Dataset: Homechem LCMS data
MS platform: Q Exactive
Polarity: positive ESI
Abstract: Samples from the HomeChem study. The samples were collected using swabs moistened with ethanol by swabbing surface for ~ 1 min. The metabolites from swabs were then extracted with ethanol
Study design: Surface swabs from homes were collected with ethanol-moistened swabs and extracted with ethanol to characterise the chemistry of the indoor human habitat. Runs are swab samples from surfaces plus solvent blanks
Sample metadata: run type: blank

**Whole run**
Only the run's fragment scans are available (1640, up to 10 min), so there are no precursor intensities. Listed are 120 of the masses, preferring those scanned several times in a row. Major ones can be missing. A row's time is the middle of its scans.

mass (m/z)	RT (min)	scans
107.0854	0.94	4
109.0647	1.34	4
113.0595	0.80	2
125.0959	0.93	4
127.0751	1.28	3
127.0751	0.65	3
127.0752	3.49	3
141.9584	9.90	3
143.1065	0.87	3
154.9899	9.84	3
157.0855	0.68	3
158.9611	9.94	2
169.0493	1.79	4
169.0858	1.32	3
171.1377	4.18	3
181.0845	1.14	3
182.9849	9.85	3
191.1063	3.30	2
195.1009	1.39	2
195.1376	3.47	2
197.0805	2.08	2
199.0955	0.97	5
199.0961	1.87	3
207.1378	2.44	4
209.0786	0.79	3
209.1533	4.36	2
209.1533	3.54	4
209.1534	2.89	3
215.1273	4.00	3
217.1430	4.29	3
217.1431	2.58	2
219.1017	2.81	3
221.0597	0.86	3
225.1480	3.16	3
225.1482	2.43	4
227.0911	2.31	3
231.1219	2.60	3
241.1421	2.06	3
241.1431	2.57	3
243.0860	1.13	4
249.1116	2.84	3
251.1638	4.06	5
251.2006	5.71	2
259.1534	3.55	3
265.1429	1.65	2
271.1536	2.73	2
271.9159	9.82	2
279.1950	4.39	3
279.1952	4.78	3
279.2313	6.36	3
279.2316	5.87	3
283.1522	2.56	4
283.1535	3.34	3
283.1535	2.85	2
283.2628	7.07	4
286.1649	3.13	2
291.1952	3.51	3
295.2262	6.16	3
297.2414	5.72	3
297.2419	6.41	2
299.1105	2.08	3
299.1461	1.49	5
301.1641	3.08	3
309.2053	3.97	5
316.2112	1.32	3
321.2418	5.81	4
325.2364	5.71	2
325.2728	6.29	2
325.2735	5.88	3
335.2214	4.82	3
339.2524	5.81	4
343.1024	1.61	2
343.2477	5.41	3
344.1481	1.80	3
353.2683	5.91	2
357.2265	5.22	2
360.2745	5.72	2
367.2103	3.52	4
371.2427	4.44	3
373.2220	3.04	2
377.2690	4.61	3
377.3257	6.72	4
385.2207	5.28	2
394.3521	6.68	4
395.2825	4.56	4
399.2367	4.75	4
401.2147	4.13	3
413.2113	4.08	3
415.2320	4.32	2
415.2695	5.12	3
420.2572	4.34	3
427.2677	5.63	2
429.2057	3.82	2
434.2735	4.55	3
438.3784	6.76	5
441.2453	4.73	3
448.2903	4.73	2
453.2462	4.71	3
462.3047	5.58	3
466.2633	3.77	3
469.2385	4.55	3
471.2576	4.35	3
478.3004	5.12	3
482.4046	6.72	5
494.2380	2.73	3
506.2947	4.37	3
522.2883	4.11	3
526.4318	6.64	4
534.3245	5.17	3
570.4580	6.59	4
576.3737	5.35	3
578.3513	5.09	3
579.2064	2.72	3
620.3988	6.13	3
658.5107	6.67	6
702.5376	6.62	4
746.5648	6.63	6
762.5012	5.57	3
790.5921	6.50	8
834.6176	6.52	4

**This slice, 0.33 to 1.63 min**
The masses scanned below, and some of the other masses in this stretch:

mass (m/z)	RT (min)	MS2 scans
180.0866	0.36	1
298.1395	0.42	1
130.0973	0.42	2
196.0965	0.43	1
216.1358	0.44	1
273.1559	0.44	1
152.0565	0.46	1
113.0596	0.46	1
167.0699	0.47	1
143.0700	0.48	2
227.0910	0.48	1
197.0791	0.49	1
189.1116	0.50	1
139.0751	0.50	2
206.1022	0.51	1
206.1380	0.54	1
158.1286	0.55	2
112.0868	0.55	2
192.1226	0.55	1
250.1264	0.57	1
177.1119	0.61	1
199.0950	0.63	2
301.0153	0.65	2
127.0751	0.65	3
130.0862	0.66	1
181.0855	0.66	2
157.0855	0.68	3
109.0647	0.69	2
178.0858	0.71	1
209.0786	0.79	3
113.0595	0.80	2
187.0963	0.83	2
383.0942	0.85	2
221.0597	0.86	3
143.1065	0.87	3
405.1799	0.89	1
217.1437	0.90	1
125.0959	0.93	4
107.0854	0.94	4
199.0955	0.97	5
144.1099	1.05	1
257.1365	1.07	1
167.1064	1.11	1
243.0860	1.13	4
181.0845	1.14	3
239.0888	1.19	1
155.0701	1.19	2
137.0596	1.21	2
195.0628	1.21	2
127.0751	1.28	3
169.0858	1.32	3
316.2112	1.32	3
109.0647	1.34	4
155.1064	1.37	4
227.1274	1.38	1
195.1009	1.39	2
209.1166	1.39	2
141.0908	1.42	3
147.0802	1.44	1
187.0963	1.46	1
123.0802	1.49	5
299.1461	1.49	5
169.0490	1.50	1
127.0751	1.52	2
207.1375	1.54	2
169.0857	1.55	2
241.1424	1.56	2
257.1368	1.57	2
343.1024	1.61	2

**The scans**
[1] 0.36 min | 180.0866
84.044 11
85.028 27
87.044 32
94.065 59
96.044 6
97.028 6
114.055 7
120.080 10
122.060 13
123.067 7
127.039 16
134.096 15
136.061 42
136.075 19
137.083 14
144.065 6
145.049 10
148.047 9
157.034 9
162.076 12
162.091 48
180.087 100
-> Composition C6H14NO5+; not identified further. This scan alone may not settle the call.

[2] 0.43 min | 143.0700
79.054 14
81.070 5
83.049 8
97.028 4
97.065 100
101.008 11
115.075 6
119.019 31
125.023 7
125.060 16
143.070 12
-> C7H11O3+; most likely C7H10O3 as [M+H]+. No structure assigned.
Fragment ions:
  143.070 = C7H11O3+ precursor
  125.060 = C7H9O2+ loss of H2O
  115.075 = C6H11O2+ loss of CO
  97.065 = C6H9O+ loss of CH2O2
  97.028 = C5H5O2+ loss of C2H6O
  83.049 = C5H7O+ loss of C2H4O2
  81.070 = C6H9+ loss of CH2O3
  79.054 = C6H7+ loss of CH2O2 + H2O

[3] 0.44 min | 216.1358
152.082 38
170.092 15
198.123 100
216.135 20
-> By mass alone: 170.092 C7H12N3O2+.

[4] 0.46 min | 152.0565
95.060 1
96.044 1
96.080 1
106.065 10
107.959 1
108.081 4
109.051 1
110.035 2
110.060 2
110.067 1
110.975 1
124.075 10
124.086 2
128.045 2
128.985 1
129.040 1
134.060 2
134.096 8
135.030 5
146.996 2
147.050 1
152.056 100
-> Composition C5H6N5O+; not identified further.

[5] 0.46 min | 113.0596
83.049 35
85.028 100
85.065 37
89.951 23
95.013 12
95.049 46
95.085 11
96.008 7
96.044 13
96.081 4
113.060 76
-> C6H9O2+; most likely C6H8O2 as [M+H]+. No structure assigned.
Ranked candidates for C6H8O2 [M+H]+:
  3-Methyl-1,2-cyclopentanedione, CC1CCC(=O)C1=O 0.12
  4-methyl-2-oxopent-3-enal, CC(C)=CC(=O)C=O 0.06
  2-methylpent-2-enedial, CC(C=O)=CCC=O 0.03
  none of these 0.79
Fragment ions:
  113.060 = C6H9O2+ precursor
  95.049 = C6H7O+ loss of H2O
  85.065 = C5H9O+ loss of CO
  85.028 = C4H5O2+ loss of C2H4
  83.049 = C5H7O+ loss of CH2O

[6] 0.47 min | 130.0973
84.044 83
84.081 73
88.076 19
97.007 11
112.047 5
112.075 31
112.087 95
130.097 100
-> C5H12N3O+; most likely C5H11N3O as [M+H]+. No structure assigned.
Fragment ions:
  130.097 = C5H12N3O+ precursor
  112.087 = C5H10N3+ loss of H2O
  88.076 = C4H10NO+ loss of CH2N2
  84.044 = C4H6NO+ loss of CH6N2

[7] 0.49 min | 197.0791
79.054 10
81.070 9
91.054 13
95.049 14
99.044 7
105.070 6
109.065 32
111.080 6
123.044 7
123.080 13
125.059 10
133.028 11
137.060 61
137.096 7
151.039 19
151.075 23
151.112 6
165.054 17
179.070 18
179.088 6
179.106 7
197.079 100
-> C8H14NaO4+; most likely C8H14O4 as [M+Na]+. No structure assigned. Another ion of the same compound would help confirm this.
Fragment ions:
  197.079 = C8H14NaO4+ precursor
  137.060 = C8H9O2+
  125.059 = C7H9O2+
  123.044 = C7H7O2+
  111.080 = C7H11O+ loss of CH3NaO3
  109.065 = C7H9O+
  105.070 = C8H9+
  99.044 = C5H7O2+ loss of C3H7NaO2
  95.049 = C6H7O+
  91.054 = C7H7+
  81.070 = C6H9+ loss of C2H5NaO4
  79.054 = C6H7+

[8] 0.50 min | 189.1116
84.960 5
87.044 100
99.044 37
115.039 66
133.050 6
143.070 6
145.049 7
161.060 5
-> C9H17O4+; most likely C9H16O4 as [M+H]+. No structure assigned.
Ranked candidates for C9H16O4 [M+H]+:
  Diethyl glutarate, CCOC(=O)CCCC(=O)OCC 0.18
  5-butoxy-5-oxopentanoic acid, CCCCOC(=O)CCCC(=O)O 0.04
  none of these 0.78
Fragment ions:
  145.049 = C6H9O4+ loss of C3H8
  143.070 = C7H11O3+ loss of C2H6O
  133.050 = C5H9O4+ loss of C4H8
  115.039 = C5H7O3+ loss of C4H10O
  99.044 = C5H7O2+ loss of C4H10O2
  87.044 = C4H7O2+ loss of C5H10O2

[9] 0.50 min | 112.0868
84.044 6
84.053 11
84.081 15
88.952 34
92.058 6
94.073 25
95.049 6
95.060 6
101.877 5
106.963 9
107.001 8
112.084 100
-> Losses from the precursor: NH3 to 95.060. By mass alone: 95.060 C5H7N2+, 84.081 C5H10N+. Commonly read as 84.081 (lysine or pipecolate immonium), though other structures fit.

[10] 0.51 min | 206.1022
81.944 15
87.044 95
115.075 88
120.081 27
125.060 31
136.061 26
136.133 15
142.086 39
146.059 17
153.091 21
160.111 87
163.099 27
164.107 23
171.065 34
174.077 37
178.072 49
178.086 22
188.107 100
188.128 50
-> Composition C8H16NO5+; not identified further. This scan alone may not settle the call.

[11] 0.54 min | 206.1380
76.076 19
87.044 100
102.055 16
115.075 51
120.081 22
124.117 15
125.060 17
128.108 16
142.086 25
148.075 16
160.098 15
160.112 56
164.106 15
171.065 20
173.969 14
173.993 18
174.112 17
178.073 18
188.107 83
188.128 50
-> [M+H]+ of C9H19NO4, probably Dexpanthenol, CC(C)(CO)C(O)C(=O)NCCCO.
Ranked candidates for C9H19NO4 [M+H]+:
  Dexpanthenol, CC(C)(CO)C(O)C(=O)NCCCO 0.77
  none of these 0.23
Fragment ions:
  188.128 = C9H18NO3+ loss of H2O
  174.112 = C8H16NO3+ loss of CH4O
  142.086 = C7H12NO2+
  125.060 = C7H9O2+
  120.081 = C8H10N+
  115.075 = C6H11O2+ loss of C3H9NO2
  102.055 = C4H8NO2+ loss of C5H12O2
  87.044 = C4H7O2+ loss of C5H13NO2
  76.076 = C3H10NO+ loss of C6H10O3

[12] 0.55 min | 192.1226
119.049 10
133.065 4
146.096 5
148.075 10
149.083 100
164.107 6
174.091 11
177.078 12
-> Composition C8H18NO4+; not identified further. This scan alone may not settle the call.

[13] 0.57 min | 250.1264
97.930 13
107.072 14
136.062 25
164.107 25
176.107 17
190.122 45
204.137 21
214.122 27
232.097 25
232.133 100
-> By mass alone: 164.107 C10H14NO+.

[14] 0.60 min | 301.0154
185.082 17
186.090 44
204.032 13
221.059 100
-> Losses from the precursor: SO3 to 221.059. Formula candidates: C10H10ClN4O3S+, score 0.36.

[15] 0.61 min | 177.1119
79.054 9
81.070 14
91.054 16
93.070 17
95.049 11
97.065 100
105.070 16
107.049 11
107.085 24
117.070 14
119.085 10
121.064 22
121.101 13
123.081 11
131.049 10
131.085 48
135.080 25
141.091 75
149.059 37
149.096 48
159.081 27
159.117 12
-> C8H17O4+; most likely C8H16O4 as [M+H]+. No structure assigned.

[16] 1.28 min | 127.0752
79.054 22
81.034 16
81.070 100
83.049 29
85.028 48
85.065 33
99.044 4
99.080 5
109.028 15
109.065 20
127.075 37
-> Composition C7H11O2+; not identified further.
Fragment ions:
  127.075 = C7H11O2+ precursor
  109.065 = C7H9O+ loss of H2O
  99.080 = C6H11O+ loss of CO
  99.044 = C5H7O2+ loss of C2H4
  85.065 = C5H9O+ loss of C2H2O
  85.028 = C4H5O2+ loss of C3H6
  83.049 = C5H7O+ loss of C2H4O
  81.070 = C6H9+ loss of CH2O2
  81.034 = C5H5O+ loss of C2H6O
  79.054 = C6H7+ loss of CH4O2

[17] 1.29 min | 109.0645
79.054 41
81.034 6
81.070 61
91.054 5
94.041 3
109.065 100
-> Composition C7H9O+; not identified further.
Fragment ions:
  109.065 = C7H9O+ precursor
  91.054 = C7H7+ loss of H2O
  81.070 = C6H9+ loss of CO
  81.034 = C5H5O+ loss of C2H4
  79.054 = C6H7+ loss of CH2O

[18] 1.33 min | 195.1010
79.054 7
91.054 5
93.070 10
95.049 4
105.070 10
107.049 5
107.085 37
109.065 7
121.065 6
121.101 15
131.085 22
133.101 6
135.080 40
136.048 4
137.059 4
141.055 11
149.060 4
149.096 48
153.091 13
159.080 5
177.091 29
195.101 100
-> Composition C11H15O3+; not identified further.
Fragment ions:
  195.101 = C11H15O3+ precursor
  177.091 = C11H13O2+ loss of H2O
  159.080 = C11H11O+ loss of 2 H2O
  153.091 = C9H13O2+ loss of C2H2O
  149.060 = C9H9O2+ loss of C2H6O
  141.055 = C7H9O3+ loss of C4H6
  137.059 = C8H9O2+ loss of C3H6O
  131.085 = C10H11+ loss of CH2O2 + H2O
  121.065 = C8H9O+ loss of C3H6O2
  109.065 = C7H9O+ loss of C4H6O2
  107.085 = C8H11+ loss of C3H4O3
  107.049 = C7H7O+ loss of C4H8O2
  105.070 = C8H9+ loss of C3H6O3
  95.049 = C6H7O+ loss of C5H8O2
  93.070 = C7H9+ loss of C4H6O3
  91.054 = C7H7+ loss of C4H8O3
  79.054 = C6H7+ loss of C5H8O3

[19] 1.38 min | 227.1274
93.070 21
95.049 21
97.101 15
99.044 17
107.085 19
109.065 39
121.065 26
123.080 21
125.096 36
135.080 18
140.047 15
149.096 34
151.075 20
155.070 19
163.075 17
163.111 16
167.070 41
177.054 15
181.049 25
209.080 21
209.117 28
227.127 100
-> C12H19O4+; most likely C12H18O4 as [M+H]+. No structure assigned.
Ranked candidates for C12H18O4 [M+H]+:
  12-hydroxyjasmonic acid, O=C(O)CC1CCC(=O)C1CC=CCCO 0.05
  CC1(O)CC2C3COC(O3)C3(C)OC1CC23 0.04
  [(2E,6E)-8-acetyloxyocta-2,6-dienyl] acetate, CC(=O)OCC=CCCC=CCOC(C)=O 0.03
  none of these 0.88
Fragment ions:
  227.127 = C12H19O4+ precursor
  209.117 = C12H17O3+ loss of H2O
  167.070 = C9H11O3+ loss of C3H8O
  163.111 = C11H15O+ loss of CH2O2 + H2O
  163.075 = C10H11O2+
  155.070 = C8H11O3+ loss of C4H8O
  151.075 = C9H11O2+ loss of C3H8O2
  140.047 = C7H8O3+•
  121.065 = C8H9O+ loss of C4H10O3
  109.065 = C7H9O+ loss of C5H10O3
  107.085 = C8H11+ loss of C4H8O4
  99.044 = C5H7O2+ loss of C7H12O2
  97.101 = C7H13+ loss of C5H6O4
  95.049 = C6H7O+ loss of C6H12O3
  93.070 = C7H9+ loss of C5H10O4

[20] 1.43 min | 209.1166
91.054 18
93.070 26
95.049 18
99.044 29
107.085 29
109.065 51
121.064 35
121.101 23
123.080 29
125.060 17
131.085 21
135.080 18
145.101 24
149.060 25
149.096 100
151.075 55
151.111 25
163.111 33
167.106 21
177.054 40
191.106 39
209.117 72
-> Composition C12H17O3+; not identified further.
Fragment ions:
  209.117 = C12H17O3+ precursor
  191.106 = C12H15O2+ loss of H2O
  167.106 = C10H15O2+ loss of C2H2O
  163.111 = C11H15O+ loss of CH2O2
  151.111 = C10H15O+ loss of C2H2O2
  151.075 = C9H11O2+ loss of C3H6O
  149.060 = C9H9O2+ loss of C3H8O
  145.101 = C11H13+ loss of CH2O2 + H2O
  131.085 = C10H11+ loss of C2H6O3
  125.060 = C7H9O2+ loss of C5H8O
  121.064 = C8H9O+ loss of C4H8O2
  109.065 = C7H9O+ loss of C5H8O2
  107.085 = C8H11+ loss of C4H6O3
  99.044 = C5H7O2+ loss of C7H10O
  95.049 = C6H7O+ loss of C6H10O2
  93.070 = C7H9+ loss of C5H8O3
  91.054 = C7H7+ loss of C5H10O3

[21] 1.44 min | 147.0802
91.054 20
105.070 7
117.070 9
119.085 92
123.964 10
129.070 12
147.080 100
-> Composition C10H11O+; not identified further.
Fragment ions:
  147.080 = C10H11O+ precursor
  129.070 = C10H9+ loss of H2O
  119.085 = C9H11+ loss of CO
  117.070 = C9H9+ loss of CH2O
  105.070 = C8H9+ loss of C2H2O
  91.054 = C7H7+ loss of C3H4O

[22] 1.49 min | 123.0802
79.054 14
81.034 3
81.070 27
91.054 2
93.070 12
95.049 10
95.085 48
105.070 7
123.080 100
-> Composition C8H11O+; not identified further.
Fragment ions:
  105.070 = C8H9+ loss of H2O
  95.085 = C7H11+ loss of CO
  95.049 = C6H7O+ loss of C2H4
  93.070 = C7H9+ loss of CH2O
  91.054 = C7H7+ loss of CH4O
  81.070 = C6H9+ loss of C2H2O
  81.034 = C5H5O+ loss of C3H6
  79.054 = C6H7+ loss of C2H4O

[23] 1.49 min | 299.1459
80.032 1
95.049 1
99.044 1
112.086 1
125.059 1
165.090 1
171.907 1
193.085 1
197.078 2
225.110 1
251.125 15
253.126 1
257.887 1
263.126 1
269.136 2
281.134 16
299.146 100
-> C13H24NaO6+; most likely C13H24O6 as [M+Na]+. No structure assigned.
Fragment ions:
  299.146 = C13H24NaO6+ precursor
  281.134 = C13H22NaO5+ loss of H2O
  269.136 = C12H22NaO5+ loss of CH2O
  251.125 = C12H20NaO4+ loss of CH4O2
  225.110 = C10H18NaO4+ loss of C3H6O2
  197.078 = C8H14NaO4+ loss of C5H10O2
  193.085 = C11H13O3+
  165.090 = C10H13O2+
  125.059 = C7H9O2+
  99.044 = C5H7O2+
  95.049 = C6H7O+

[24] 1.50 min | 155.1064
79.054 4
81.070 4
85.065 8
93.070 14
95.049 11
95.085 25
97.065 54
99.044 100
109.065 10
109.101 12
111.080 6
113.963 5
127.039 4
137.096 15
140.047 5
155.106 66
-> Composition C9H15O2+; not identified further.
Fragment ions:
  155.106 = C9H15O2+ precursor
  137.096 = C9H13O+ loss of H2O
  111.080 = C7H11O+ loss of C2H4O
  109.101 = C8H13+ loss of CH2O2
  109.065 = C7H9O+ loss of C2H6O
  99.044 = C5H7O2+ loss of C4H8
  97.065 = C6H9O+ loss of C3H6O
  95.085 = C7H11+ loss of C2H4O2
  95.049 = C6H7O+ loss of C3H8O
  93.070 = C7H9+ loss of C2H6O2
  85.065 = C5H9O+ loss of C4H6O
  81.070 = C6H9+ loss of C3H6O2
  79.054 = C6H7+ loss of C3H8O2

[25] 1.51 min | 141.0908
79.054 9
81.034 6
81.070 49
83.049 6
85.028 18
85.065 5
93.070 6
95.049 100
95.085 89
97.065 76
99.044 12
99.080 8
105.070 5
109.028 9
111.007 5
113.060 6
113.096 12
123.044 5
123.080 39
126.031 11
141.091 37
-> Composition C8H13O2+; not identified further.
Ranked candidates:
  3-(oxan-2-yl)propanoic acid, O=C(O)CCC1CCCCO1 as [M+H-H2O]+ 0.11
  Dimedone, CC1(C)CC(=O)CC(=O)C1 as [M+H]+ 0.10
  5-(1-hydroxy-2-methylpropyl)oxolan-2-one, CC(C)C(O)C1CCC(=O)O1 as [M+H-H2O]+ 0.06
  none of these 0.73
Fragment ions:
  141.091 = C8H13O2+ precursor
  113.096 = C7H13O+ loss of CO
  113.060 = C6H9O2+ loss of C2H4
  105.070 = C8H9+ loss of 2 H2O
  99.080 = C6H11O+ loss of C2H2O
  99.044 = C5H7O2+ loss of C3H6
  97.065 = C6H9O+ loss of C2H4O
  95.085 = C7H11+ loss of CH2O2
  95.049 = C6H7O+ loss of C2H6O
  93.070 = C7H9+ loss of CH4O2
  85.065 = C5H9O+ loss of C3H4O
  85.028 = C4H5O2+ loss of C4H8
  83.049 = C5H7O+ loss of C3H6O
  81.070 = C6H9+ loss of C2H4O2
  81.034 = C5H5O+ loss of C3H8O
  79.054 = C6H7+ loss of C2H6O2

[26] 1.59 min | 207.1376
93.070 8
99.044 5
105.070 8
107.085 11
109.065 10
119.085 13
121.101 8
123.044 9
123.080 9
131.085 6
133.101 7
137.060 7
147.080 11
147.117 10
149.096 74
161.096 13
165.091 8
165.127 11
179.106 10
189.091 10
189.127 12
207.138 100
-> Composition C13H19O2+; not identified further.
Fragment ions:
  207.138 = C13H19O2+ precursor
  189.127 = C13H17O+ loss of H2O
  179.106 = C11H15O2+ loss of C2H4
  165.127 = C11H17O+ loss of C2H2O
  165.091 = C10H13O2+ loss of C3H6
  161.096 = C11H13O+ loss of C2H6O
  147.117 = C11H15+ loss of C2H4O2
  147.080 = C10H11O+ loss of C3H8O
  137.060 = C8H9O2+ loss of C5H10
  131.085 = C10H11+ loss of C3H8O2
  123.044 = C7H7O2+ loss of C6H12
  119.085 = C9H11+ loss of C4H8O2
  109.065 = C7H9O+ loss of C6H10O
  107.085 = C8H11+ loss of C5H8O2
  105.070 = C8H9+ loss of C5H10O2
  99.044 = C5H7O2+ loss of C8H12
  93.070 = C7H9+ loss of C6H10O2

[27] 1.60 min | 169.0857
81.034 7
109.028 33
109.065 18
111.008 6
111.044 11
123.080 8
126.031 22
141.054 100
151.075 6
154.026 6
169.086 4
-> Composition C9H13O3+; not identified further.
Fragment ions:
  169.086 = C9H13O3+ precursor
  151.075 = C9H11O2+ loss of H2O
  141.054 = C7H9O3+ loss of C2H4
  126.031 = C6H6O3+•
  111.044 = C6H7O2+ loss of C3H6O
  111.008 = C5H3O3+ loss of C4H10
  109.065 = C7H9O+ loss of C2H4O2
  109.028 = C6H5O2+ loss of C3H8O
  81.034 = C5H5O+ loss of C4H8O2

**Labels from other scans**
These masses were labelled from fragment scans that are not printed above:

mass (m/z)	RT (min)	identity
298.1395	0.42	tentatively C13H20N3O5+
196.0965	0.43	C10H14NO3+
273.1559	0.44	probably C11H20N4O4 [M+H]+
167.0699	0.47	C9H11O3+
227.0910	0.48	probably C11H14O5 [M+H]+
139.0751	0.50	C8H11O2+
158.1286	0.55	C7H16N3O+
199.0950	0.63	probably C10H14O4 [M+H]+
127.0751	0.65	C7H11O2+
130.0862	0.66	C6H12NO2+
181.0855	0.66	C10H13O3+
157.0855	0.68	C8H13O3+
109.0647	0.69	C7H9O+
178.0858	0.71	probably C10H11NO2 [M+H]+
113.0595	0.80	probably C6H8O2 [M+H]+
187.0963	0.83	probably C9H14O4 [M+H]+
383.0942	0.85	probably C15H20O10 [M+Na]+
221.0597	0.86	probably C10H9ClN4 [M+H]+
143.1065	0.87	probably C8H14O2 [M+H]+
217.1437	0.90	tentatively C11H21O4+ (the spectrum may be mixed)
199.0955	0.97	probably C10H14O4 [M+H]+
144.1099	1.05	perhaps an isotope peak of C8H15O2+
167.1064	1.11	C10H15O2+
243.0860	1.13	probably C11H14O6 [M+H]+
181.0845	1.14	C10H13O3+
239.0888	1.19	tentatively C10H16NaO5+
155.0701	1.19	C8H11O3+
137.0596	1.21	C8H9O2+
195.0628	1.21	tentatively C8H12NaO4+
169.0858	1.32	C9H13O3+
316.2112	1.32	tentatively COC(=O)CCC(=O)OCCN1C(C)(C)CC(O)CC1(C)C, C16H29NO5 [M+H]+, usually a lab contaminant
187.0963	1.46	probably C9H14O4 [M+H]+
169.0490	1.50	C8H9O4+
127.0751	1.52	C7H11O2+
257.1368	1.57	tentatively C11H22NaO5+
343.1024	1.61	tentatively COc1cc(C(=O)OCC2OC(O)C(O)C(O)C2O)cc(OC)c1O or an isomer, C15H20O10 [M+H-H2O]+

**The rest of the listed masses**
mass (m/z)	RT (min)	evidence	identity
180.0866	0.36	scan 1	probably C6H14NO5+
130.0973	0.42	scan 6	probably C5H11N3O [M+H]+
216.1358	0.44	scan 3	not assigned
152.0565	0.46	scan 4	probably C5H6N5O+
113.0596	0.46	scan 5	probably C6H8O2 [M+H]+
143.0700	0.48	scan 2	probably C7H10O3 [M+H]+
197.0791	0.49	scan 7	probably C8H14O4 [M+Na]+
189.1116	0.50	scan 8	probably C9H16O4 [M+H]+
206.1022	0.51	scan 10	probably C8H16NO5+
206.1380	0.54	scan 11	likely Dexpanthenol, C9H19NO4 [M+H]+
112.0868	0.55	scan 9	not assigned
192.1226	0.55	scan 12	probably C8H18NO4+
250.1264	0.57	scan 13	not assigned
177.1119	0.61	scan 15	probably C8H16O4 [M+H]+
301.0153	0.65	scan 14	not assigned
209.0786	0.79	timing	probably [M+Na]+ of the molecule that gives 187.0963 (C9H14O4)
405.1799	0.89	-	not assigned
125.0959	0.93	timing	probably [M+H-H2O]+ of the molecule that gives 143.1065 (C8H14O2)
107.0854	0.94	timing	probably [M+H-2H2O]+ of the molecule that gives 143.1065 (C8H14O2)
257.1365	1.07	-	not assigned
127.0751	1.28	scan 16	C7H11O2+
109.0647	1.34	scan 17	C7H9O+
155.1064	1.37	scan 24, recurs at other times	C9H15O2+ (perhaps background, or a peak's tail)
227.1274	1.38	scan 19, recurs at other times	probably C12H18O4 [M+H]+ (perhaps background, or a peak's tail)
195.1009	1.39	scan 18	C11H15O3+
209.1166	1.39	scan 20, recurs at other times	C12H17O3+ (perhaps background, or a peak's tail)
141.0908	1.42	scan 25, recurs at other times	C8H13O2+ (perhaps background, or a peak's tail)
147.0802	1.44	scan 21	C10H11O+
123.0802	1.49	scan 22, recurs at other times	C8H11O+ (perhaps background, or a peak's tail)
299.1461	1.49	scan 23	probably C13H24O6 [M+Na]+
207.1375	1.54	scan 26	C13H19O2+
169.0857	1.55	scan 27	C9H13O3+
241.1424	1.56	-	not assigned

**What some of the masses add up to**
- At 0.83 min, 2 masses probably come from one molecule, C9H14O4: 187.0963 [M+H]+ and 209.0786 [M+Na]+.
- At 0.87 min, 3 masses probably come from one molecule, C8H14O2: 143.1065 [M+H]+, 125.0959 [M+H-H2O]+ and 107.0854 [M+H-2H2O]+.